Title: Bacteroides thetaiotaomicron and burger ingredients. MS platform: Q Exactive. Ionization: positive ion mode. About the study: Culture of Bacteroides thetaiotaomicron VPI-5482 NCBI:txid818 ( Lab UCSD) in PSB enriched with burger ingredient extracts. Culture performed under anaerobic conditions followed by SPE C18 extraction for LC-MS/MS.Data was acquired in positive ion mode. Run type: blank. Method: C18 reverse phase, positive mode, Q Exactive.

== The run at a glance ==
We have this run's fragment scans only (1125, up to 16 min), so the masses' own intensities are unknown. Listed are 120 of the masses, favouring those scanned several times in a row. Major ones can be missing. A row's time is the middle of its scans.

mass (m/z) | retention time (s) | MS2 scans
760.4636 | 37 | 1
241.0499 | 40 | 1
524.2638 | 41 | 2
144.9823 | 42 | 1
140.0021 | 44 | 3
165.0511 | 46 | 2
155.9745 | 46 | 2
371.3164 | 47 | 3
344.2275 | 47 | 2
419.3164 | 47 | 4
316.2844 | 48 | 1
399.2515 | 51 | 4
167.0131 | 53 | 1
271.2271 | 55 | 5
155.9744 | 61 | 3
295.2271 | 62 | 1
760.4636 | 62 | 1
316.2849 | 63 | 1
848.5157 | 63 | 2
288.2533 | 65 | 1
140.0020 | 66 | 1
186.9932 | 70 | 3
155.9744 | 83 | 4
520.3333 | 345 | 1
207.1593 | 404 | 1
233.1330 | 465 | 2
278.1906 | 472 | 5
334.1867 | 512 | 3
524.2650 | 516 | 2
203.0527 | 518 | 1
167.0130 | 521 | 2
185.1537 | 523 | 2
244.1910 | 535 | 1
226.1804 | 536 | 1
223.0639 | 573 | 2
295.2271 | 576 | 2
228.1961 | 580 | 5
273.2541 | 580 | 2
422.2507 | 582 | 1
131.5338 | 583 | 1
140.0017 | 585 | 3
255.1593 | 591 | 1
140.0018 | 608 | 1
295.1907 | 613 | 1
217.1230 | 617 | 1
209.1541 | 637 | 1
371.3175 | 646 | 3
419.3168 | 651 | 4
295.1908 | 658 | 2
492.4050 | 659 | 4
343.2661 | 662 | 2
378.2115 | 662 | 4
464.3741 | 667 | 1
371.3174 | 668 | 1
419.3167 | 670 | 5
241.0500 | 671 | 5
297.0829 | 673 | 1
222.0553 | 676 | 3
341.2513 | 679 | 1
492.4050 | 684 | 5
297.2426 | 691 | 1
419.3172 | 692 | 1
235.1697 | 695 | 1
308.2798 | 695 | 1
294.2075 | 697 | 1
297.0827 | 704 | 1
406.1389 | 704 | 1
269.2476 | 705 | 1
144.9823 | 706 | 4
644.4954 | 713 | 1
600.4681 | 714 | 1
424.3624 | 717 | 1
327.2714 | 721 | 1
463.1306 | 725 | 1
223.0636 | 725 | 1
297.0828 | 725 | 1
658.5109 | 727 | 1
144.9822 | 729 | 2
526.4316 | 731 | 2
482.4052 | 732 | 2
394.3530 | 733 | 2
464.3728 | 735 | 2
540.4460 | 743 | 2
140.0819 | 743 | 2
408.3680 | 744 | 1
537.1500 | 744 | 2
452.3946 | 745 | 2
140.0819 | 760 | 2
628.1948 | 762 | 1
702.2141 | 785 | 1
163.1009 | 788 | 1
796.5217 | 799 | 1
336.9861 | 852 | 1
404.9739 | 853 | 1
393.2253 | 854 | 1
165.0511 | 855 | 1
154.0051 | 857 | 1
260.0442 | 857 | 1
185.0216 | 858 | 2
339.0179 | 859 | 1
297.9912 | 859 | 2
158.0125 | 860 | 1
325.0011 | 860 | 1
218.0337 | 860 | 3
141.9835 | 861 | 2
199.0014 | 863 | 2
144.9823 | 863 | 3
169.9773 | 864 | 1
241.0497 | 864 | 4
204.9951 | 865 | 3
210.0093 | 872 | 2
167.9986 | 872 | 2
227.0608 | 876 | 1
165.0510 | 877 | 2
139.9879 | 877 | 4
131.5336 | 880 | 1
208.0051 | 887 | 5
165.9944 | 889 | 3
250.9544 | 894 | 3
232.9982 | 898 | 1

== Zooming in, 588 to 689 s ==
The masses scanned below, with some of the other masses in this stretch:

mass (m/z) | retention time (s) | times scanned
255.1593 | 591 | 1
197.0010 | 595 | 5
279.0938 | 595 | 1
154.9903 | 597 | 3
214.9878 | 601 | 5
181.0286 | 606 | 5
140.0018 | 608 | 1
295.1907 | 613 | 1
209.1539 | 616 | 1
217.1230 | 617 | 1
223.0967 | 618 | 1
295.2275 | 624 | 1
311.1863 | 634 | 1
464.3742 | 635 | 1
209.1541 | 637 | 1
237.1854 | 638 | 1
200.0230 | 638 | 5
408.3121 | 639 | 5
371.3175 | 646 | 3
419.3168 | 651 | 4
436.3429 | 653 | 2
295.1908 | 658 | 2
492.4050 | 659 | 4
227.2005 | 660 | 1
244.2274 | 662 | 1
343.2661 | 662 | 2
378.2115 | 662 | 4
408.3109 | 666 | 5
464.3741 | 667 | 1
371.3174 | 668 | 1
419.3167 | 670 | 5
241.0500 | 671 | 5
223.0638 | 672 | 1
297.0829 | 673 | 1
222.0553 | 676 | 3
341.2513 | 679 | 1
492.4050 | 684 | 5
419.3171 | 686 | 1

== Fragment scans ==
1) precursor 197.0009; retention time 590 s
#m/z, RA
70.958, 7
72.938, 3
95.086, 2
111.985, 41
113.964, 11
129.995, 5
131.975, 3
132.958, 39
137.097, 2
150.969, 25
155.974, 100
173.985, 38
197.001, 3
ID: Likely inorganic or metal-containing ion.

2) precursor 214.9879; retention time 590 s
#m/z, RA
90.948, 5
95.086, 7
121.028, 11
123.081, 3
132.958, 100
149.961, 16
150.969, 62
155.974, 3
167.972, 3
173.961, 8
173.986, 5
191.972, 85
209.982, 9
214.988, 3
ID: Likely inorganic or metal-containing ion.

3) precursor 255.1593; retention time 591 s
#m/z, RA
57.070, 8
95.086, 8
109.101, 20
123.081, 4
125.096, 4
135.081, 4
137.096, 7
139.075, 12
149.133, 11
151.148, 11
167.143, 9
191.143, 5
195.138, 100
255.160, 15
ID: Composition C14H23O4+; not identified further.
Peak assignments: 255.160: precursor | 195.138: C12H19O2+ (loss of C2H4O2) | 191.143: C13H19O+ (loss of CH2O2 + H2O) | 167.143: C11H19O+ (loss of C3H4O3) | 151.148: C11H19+ | 149.133: C11H17+ | 139.075: C8H11O2+ | 137.096: C9H13O+ | 125.096: C8H13O+ | 123.081: C8H11O+ | 109.101: C8H13+ | 95.086: C7H11+ | 57.070: C4H9+

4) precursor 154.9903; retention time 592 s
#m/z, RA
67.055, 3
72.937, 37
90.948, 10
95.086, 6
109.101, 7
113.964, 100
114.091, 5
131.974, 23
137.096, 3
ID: Likely inorganic or metal-containing ion.

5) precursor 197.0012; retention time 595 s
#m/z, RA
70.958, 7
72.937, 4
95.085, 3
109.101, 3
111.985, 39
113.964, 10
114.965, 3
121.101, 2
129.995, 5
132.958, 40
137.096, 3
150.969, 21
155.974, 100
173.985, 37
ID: Likely inorganic or metal-containing ion.

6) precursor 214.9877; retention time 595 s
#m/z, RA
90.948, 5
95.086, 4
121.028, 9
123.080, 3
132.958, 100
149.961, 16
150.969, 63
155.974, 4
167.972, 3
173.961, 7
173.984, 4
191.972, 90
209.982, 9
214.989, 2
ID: Likely inorganic or metal-containing ion.

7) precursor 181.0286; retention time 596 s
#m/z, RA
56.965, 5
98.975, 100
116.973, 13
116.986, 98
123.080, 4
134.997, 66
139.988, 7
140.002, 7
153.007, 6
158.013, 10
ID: Likely inorganic or metal-containing ion.

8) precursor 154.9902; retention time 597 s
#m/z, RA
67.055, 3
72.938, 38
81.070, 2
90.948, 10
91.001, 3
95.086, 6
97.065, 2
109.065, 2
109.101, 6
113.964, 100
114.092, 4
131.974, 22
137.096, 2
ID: Likely inorganic or metal-containing ion.

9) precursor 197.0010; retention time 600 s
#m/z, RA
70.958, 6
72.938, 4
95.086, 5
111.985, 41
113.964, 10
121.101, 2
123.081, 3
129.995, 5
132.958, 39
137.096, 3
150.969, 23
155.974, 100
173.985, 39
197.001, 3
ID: Likely inorganic or metal-containing ion.

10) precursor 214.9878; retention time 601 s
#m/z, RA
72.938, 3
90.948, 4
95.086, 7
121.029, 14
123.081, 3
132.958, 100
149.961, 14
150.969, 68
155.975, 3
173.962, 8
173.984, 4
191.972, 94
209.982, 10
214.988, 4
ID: Likely inorganic or metal-containing ion.

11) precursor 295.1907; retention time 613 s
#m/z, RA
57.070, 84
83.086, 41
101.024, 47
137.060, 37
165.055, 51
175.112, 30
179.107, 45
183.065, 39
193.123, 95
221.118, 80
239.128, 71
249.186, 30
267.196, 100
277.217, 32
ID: Composition C17H27O4+; not identified further.
Peak assignments: 267.196: C16H27O3+ (loss of CO) | 249.186: C16H25O2+ (loss of CH2O2) | 239.128: C13H19O4+ (loss of C4H8) | 221.118: C13H17O3+ (loss of C4H10O) | 193.123: C12H17O2+ | 183.065: C9H11O4+ | 179.107: C11H15O2+ | 175.112: C12H15O+ | 165.055: C9H9O3+ | 137.060: C8H9O2+ | 101.024: C4H5O3+ | 83.086: C6H11+ | 57.070: C4H9+

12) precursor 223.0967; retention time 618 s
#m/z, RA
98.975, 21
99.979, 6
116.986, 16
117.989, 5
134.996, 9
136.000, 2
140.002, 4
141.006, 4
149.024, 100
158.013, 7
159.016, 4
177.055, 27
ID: Tentatively Diethyl phthalate, CCOC(=O)c1ccccc1C(=O)OCC or a related isomer (C12H14O4, [M+H]+). Class: Benzene and substituted derivatives.
Ranked candidates for C12H14O4 [M+H]+: 45% Diethyl phthalate, CCOC(=O)c1ccccc1C(=O)OCC | 6% Monobutyl phthalate, CCCCOC(=O)c1ccccc1C(=O)O | 49% other
Peak assignments: 177.055: C10H9O3+ (loss of C2H6O) | 149.024: C8H5O3+ (loss of C4H10O)

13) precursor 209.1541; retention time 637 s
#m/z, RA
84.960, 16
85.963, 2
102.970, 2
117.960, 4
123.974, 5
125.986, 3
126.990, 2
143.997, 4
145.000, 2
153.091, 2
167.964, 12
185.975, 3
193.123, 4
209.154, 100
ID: Ion formula probably C13H21O2+.

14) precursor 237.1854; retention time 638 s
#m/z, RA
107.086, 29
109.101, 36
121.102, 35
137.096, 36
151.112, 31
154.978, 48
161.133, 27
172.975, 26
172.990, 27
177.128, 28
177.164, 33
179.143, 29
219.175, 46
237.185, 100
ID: Mass differences fit H2O to 219.175, C2H4O2 to 177.164. Small ions: 161.133 C12H17+, 137.096 C9H13O+, 121.102 C9H13+, 109.101 C8H13+, 107.086 C8H11+.

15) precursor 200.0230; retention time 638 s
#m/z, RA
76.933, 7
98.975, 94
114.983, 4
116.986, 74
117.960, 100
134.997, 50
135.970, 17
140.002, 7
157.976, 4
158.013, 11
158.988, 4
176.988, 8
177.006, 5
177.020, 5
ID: Likely inorganic or metal-containing ion.

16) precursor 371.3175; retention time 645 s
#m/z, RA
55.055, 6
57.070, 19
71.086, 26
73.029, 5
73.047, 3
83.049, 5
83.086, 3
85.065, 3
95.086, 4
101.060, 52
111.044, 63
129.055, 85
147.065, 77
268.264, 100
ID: [M+H]+ of C22H42O4, probably Di(2-ethylhexyl) adipate, CCCCC(CC)COC(=O)CCCCC(=O)OCC(CC)CCCC. Class: Fatty Acyls.
Ranked candidates for C22H42O4 [M+H]+: 84% Di(2-ethylhexyl) adipate, CCCCC(CC)COC(=O)CCCCC(=O)OCC(CC)CCCC | 5% Dioctyl adipate, CCCCCCCCOC(=O)CCCCC(=O)OCCCCCCCC | 11% other
Peak assignments: 147.065: C6H11O4+ | 129.055: C6H9O3+ | 111.044: C6H7O2+ | 101.060: C5H9O2+ | 83.049: C5H7O+ | 73.029: C3H5O2+ | 71.086: C5H11+ | 57.070: C4H9+ (*CCCC) | 55.055: C4H7+

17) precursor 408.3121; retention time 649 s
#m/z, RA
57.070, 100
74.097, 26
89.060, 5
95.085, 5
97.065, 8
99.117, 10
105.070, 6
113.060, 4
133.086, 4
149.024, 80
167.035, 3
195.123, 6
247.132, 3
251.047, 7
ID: Composition C24H42NO4+; not identified further. Class: Benzene and substituted derivatives.
Peak assignments: 149.024: C8H5O3+ | 105.070: C8H9+ | 99.117: C7H15+ | 97.065: C6H9O+ | 95.085: C7H11+ | 57.070: C4H9+

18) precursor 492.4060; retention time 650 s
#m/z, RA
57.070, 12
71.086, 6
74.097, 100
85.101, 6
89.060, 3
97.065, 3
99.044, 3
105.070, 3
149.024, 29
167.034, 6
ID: Composition C30H54NO4+; not identified further.
Peak assignments: 167.034: C8H7O4+ | 149.024: C8H5O3+ | 85.101: C6H13+ | 71.086: C5H11+ | 57.070: C4H9+

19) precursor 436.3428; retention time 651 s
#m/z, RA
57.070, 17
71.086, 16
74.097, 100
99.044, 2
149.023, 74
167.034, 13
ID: Composition C26H46NO4+; not identified further. Class: Benzene and substituted derivatives.
Peak assignments: 167.034: C8H7O4+ | 149.023: C8H5O3+ | 71.086: C5H11+ | 57.070: C4H9+

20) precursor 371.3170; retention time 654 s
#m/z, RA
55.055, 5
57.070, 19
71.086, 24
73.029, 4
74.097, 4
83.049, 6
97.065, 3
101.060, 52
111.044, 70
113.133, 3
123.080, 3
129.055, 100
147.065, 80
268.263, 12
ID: Di(2-ethylhexyl) adipate, C22H42O4, [M+H]+, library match (level 2). SMILES C(C)C(CCCC)COC(=O)CCCCC(=O)OCC(CC)CCCC. Compound class: Lipids and lipid-like molecules > Fatty Acyls.
Peak assignments: 147.065: C6H11O4+ | 129.055: C6H9O3+ | 111.044: C6H7O2+ | 101.060: C5H9O2+ | 83.049: C5H7O+ | 71.086: C5H11+ | 57.070: C4H9+ (*CCCC) | 55.055: C4H7+

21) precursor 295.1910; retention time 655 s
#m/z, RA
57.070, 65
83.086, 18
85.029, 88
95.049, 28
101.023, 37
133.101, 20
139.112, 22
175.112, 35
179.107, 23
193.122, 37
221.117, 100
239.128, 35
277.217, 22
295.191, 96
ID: Composition C17H27O4+; not identified further.
Peak assignments: 295.191: precursor | 239.128: C13H19O4+ (loss of C4H8) | 221.117: C13H17O3+ (loss of C4H10O) | 193.122: C12H17O2+ | 179.107: C11H15O2+ | 175.112: C12H15O+ | 139.112: C9H15O+ | 133.101: C10H13+ | 101.023: C4H5O3+ | 95.049: C6H7O+ | 85.029: C4H5O2+ | 83.086: C6H11+ | 57.070: C4H9+

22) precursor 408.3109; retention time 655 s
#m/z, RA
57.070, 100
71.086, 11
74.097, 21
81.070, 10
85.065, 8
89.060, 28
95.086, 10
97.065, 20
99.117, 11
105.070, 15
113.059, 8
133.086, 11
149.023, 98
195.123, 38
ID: Composition C24H42NO4+; not identified further. Class: Benzene and substituted derivatives.
Peak assignments: 149.023: C8H5O3+ | 113.059: C6H9O2+ | 105.070: C8H9+ | 99.117: C7H15+ | 97.065: C6H9O+ | 95.086: C7H11+ | 85.065: C5H9O+ | 81.070: C6H9+ | 71.086: C5H11+ | 57.070: C4H9+

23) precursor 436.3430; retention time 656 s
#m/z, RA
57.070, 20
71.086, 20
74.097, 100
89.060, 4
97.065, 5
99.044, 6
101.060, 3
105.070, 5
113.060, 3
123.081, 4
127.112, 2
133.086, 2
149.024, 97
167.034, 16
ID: Composition C26H46NO4+; not identified further. Class: Benzene and substituted derivatives.
Peak assignments: 167.034: C8H7O4+ | 149.024: C8H5O3+ | 105.070: C8H9+ | 99.044: C5H7O2+ | 97.065: C6H9O+ | 71.086: C5H11+ | 57.070: C4H9+

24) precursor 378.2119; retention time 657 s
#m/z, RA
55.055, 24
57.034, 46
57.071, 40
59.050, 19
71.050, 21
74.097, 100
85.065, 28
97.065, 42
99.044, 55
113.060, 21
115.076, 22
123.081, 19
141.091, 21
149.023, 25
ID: Composition C17H32NO8+; not identified further.
Peak assignments: 149.023: C8H5O3+ | 141.091: C8H13O2+ | 123.081: C8H11O+ | 115.076: C6H11O2+ | 113.060: C6H9O2+ | 99.044: C5H7O2+ | 97.065: C6H9O+ | 85.065: C5H9O+ | 71.050: C4H7O+ | 59.050: C3H7O+ | 57.071: C4H9+ | 57.034: C3H5O+ | 55.055: C4H7+

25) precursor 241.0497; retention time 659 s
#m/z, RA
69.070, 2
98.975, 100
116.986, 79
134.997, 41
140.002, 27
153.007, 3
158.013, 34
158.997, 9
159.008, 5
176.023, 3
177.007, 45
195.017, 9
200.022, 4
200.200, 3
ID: Likely calcium adduct ion: CaC8H13N2O4+.

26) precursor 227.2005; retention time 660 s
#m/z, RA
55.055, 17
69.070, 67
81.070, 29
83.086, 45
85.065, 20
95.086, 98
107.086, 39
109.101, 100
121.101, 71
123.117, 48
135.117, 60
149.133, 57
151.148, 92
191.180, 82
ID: Composition C14H27O2+; not identified further.
Peak assignments: 191.180: C14H23+ (loss of 2 H2O) | 151.148: C11H19+ (loss of C3H8O2) | 149.133: C11H17+ | 123.117: C9H15+ | 121.101: C9H13+ | 109.101: C8H13+ | 107.086: C8H11+ | 95.086: C7H11+ | 85.065: C5H9O+ | 83.086: C6H11+ | 81.070: C6H9+ | 69.070: C5H9+ | 55.055: C4H7+

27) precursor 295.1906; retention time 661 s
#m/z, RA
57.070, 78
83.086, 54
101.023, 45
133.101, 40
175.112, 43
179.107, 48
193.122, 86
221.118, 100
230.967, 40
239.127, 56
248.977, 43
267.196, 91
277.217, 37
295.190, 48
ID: Composition C17H27O4+; not identified further.
Peak assignments: 295.190: precursor | 267.196: C16H27O3+ (loss of CO) | 239.127: C13H19O4+ (loss of C4H8) | 221.118: C13H17O3+ (loss of C4H10O) | 193.122: C12H17O2+ | 179.107: C11H15O2+ | 175.112: C12H15O+ | 133.101: C10H13+ | 101.023: C4H5O3+ | 83.086: C6H11+ | 57.070: C4H9+

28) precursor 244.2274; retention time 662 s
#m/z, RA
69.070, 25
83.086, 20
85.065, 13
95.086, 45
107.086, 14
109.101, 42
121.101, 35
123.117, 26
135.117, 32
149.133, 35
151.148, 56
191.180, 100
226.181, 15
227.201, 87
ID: Composition C14H30NO2+; not identified further.
Peak assignments: 227.201: C14H27O2+ (loss of NH3) | 191.180: C14H23+ (loss of 2 H2O + NH3) | 151.148: C11H19+ | 149.133: C11H17+ | 123.117: C9H15+ | 121.101: C9H13+ | 109.101: C8H13+ | 107.086: C8H11+ | 95.086: C7H11+ | 85.065: C5H9O+ | 83.086: C6H11+ | 69.070: C5H9+

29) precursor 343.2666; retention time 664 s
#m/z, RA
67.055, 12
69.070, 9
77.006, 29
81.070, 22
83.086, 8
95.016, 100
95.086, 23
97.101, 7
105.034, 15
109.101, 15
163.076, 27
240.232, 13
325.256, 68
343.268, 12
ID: Ion formula probably C20H39O2S+. A better scan would help confirm this.
Peak assignments: 343.268: precursor | 325.256: C20H37OS+ (loss of H2O) | 109.101: C8H13+ | 97.101: C7H13+ | 95.086: C7H11+ | 95.016: C2H7O2S+ | 83.086: C6H11+ | 81.070: C6H9+ | 77.006: C2H5OS+ | 69.070: C5H9+ | 67.055: C5H7+

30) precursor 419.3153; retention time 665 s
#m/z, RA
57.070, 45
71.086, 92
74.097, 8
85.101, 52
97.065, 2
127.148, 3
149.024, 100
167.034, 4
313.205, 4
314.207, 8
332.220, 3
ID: Ion C26H43O4+, likely [M+H]+ of C26H42O4; structure open. Class: Benzene and substituted derivatives.
Peak assignments: 149.024: C8H5O3+ | 85.101: C6H13+ | 71.086: C5H11+ | 57.070: C4H9+

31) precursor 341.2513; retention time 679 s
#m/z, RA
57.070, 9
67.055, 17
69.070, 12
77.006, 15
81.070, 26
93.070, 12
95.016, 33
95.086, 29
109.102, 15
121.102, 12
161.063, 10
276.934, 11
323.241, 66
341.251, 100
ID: Ranked ion formulas (unconfirmed): C20H37O2S+, score 0.41. Mass differences fit H2O to 323.241. Small ions: 121.102 C9H13+, 109.102 C8H13+, 95.086 C7H11+, 93.070 C7H9+, 81.070 C6H9+, 69.070 C5H9+, 67.055 C5H7+, 57.070 C4H9+.

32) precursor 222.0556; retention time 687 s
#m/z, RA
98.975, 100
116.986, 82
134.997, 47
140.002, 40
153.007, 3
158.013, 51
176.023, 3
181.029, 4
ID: Likely calcium adduct ion: CaC8H12N3O2+.

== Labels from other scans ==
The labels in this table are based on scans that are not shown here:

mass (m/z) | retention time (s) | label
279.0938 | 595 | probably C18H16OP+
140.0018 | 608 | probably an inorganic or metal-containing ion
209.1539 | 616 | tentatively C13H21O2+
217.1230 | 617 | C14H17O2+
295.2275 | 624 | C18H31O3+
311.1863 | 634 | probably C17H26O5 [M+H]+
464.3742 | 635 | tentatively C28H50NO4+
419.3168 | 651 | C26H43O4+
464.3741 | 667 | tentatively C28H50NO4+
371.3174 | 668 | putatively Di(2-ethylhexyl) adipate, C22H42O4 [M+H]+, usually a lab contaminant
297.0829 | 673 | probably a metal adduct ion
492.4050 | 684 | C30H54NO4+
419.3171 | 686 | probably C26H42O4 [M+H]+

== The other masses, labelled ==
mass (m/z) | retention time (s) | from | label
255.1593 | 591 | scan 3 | C14H23O4+
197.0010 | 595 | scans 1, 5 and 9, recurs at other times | probably an inorganic or metal-containing ion (perhaps background, or a peak's tail)
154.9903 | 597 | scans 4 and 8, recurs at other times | probably an inorganic or metal-containing ion (perhaps background, or a peak's tail)
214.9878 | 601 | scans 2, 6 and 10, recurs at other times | probably an inorganic or metal-containing ion (perhaps background, or a peak's tail)
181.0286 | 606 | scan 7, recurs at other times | probably an inorganic or metal-containing ion (perhaps background, or a peak's tail)
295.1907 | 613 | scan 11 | C17H27O4+
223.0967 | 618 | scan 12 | tentatively Diethyl phthalate or an isomer, C12H14O4 [M+H]+, usually a lab contaminant
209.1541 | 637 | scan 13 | tentatively C13H21O2+
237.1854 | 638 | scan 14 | unknown
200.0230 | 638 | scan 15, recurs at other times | probably an inorganic or metal-containing ion (perhaps background, or a peak's tail)
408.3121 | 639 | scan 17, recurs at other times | C24H42NO4+ (perhaps background, or a peak's tail)
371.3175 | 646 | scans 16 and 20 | likely Di(2-ethylhexyl) adipate, C22H42O4 [M+H]+, usually a lab contaminant
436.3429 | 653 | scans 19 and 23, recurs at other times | C26H46NO4+ (perhaps background, or a peak's tail)
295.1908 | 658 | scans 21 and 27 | C17H27O4+
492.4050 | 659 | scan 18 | C30H54NO4+
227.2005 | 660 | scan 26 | C14H27O2+
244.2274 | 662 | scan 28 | C14H30NO2+
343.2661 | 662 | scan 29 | tentatively C20H39O2S+
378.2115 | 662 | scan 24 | C17H32NO8+
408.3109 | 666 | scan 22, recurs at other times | C24H42NO4+ (perhaps background, or a peak's tail)
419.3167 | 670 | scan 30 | probably C26H42O4 [M+H]+
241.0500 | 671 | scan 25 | probably a calcium adduct ion
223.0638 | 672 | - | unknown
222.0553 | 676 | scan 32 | probably a calcium adduct ion
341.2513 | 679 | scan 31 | unknown